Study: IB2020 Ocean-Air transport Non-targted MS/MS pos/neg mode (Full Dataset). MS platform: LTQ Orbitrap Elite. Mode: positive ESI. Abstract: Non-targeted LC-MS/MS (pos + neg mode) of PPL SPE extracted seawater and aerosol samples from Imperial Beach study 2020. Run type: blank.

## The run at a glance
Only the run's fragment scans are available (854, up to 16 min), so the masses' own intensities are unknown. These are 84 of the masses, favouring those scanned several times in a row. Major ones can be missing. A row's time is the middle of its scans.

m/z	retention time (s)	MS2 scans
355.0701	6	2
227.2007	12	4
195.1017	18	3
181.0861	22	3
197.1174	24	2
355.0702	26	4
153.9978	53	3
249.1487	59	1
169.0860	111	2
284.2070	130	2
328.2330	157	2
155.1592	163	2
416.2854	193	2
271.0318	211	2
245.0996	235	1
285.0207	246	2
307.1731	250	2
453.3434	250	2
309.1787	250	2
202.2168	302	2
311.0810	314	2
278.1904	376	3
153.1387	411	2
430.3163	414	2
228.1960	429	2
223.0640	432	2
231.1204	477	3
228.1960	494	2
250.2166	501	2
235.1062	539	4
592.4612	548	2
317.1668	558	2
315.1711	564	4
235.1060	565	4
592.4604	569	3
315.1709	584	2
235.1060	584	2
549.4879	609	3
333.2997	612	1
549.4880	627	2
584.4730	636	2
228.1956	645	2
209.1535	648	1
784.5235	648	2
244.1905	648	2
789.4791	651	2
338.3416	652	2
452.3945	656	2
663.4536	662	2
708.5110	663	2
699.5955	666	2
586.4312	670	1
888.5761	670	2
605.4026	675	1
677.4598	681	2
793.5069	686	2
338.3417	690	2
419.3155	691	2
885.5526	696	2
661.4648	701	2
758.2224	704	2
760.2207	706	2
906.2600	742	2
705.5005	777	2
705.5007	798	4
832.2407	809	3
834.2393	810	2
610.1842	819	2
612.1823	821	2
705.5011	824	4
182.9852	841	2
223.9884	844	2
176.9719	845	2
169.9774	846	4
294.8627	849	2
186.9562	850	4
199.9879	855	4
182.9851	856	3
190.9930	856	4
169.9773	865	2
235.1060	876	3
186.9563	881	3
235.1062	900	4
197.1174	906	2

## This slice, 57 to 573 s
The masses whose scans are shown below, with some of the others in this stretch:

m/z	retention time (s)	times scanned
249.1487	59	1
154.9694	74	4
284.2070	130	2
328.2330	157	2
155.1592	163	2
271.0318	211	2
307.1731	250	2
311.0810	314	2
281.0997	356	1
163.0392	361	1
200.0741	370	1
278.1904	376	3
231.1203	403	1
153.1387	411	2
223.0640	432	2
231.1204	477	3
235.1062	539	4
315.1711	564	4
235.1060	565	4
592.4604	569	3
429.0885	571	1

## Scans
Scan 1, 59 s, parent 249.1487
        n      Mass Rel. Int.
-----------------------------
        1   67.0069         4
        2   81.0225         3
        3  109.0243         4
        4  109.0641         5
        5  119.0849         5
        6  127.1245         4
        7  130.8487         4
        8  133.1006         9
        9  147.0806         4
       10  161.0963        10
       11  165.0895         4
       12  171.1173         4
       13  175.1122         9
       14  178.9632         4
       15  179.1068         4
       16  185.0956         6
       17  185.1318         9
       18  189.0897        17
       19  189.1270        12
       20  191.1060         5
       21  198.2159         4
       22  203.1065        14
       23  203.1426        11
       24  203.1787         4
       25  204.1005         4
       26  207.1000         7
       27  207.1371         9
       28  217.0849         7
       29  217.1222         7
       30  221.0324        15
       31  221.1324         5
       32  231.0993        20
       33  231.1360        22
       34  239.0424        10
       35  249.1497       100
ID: Losses from the precursor: H2O to 231.1360, CH2O2 to 203.1426, C2H6O to 203.1065, C2H4O2 to 189.1270. Low-mass fragments fit 133.1006 C10H13+, 119.0849 C9H11+, 109.0641 C7H9O+. Formula: undetermined. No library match.

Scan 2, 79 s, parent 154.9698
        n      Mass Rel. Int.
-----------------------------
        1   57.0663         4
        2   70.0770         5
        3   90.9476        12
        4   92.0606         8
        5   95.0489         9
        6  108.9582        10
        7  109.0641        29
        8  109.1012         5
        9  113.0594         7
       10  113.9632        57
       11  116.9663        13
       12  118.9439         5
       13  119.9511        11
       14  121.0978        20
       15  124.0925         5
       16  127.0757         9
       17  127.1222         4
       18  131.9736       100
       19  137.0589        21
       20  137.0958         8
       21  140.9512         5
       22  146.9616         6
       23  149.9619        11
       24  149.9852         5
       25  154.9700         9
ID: Reads as inorganic or metal-containing ion.

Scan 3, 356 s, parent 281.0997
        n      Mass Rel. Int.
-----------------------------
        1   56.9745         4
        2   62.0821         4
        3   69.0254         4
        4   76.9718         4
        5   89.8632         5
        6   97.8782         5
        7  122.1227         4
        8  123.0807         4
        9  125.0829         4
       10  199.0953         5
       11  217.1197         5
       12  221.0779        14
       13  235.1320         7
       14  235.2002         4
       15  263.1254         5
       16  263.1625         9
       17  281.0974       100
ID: Tentative composition C12H18NaO6+.

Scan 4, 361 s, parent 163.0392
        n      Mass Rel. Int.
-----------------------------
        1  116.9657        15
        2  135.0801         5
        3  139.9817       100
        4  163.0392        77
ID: Tentative composition C9H7O3+. May be an in-source fragment.

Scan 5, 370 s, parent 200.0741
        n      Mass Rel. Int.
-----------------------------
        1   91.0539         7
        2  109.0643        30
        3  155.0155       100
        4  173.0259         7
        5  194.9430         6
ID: Tentative composition C9H14NO2S+. Class: Benzene and substituted derivatives.
Peaks:
- 155.0155 C7H7O2S+ (C2H7N lost)
- 109.0643 C7H9O+ (C2H5NOS lost)
- 91.0539 C7H7+

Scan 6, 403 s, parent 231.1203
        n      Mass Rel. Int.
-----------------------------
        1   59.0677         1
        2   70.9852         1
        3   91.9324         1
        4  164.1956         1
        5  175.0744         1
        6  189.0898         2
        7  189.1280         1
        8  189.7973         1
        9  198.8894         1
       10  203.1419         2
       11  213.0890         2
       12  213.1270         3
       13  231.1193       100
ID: The ion is C9H20NaO5+. Another ion of the same compound would help confirm this.

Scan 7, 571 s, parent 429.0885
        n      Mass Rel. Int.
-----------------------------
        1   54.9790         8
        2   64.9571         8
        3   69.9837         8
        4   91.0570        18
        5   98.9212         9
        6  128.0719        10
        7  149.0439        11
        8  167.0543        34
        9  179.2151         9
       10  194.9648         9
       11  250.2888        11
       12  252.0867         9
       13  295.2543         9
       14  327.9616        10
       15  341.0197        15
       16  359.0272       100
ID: Reads as siloxane background ion.

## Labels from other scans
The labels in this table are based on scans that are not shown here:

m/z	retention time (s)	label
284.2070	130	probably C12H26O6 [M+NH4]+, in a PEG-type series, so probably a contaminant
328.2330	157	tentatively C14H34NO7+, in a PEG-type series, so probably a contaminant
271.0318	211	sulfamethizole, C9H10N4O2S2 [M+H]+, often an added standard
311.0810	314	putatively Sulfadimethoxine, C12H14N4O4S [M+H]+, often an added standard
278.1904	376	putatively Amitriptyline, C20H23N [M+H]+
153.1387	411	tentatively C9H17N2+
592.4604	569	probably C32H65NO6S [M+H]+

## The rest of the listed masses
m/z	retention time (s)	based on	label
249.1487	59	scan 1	unknown
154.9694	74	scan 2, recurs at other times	probably an inorganic or metal-containing ion (perhaps background, or a peak's tail)
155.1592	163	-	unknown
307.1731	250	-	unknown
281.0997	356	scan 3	tentatively C12H18NaO6+
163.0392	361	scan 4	tentatively C9H7O3+
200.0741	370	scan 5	tentatively C9H14NO2S+
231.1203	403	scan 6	probably C9H20NaO5+
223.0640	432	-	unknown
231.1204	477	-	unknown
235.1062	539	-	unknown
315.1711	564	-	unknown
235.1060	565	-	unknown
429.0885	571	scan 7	probably a siloxane background ion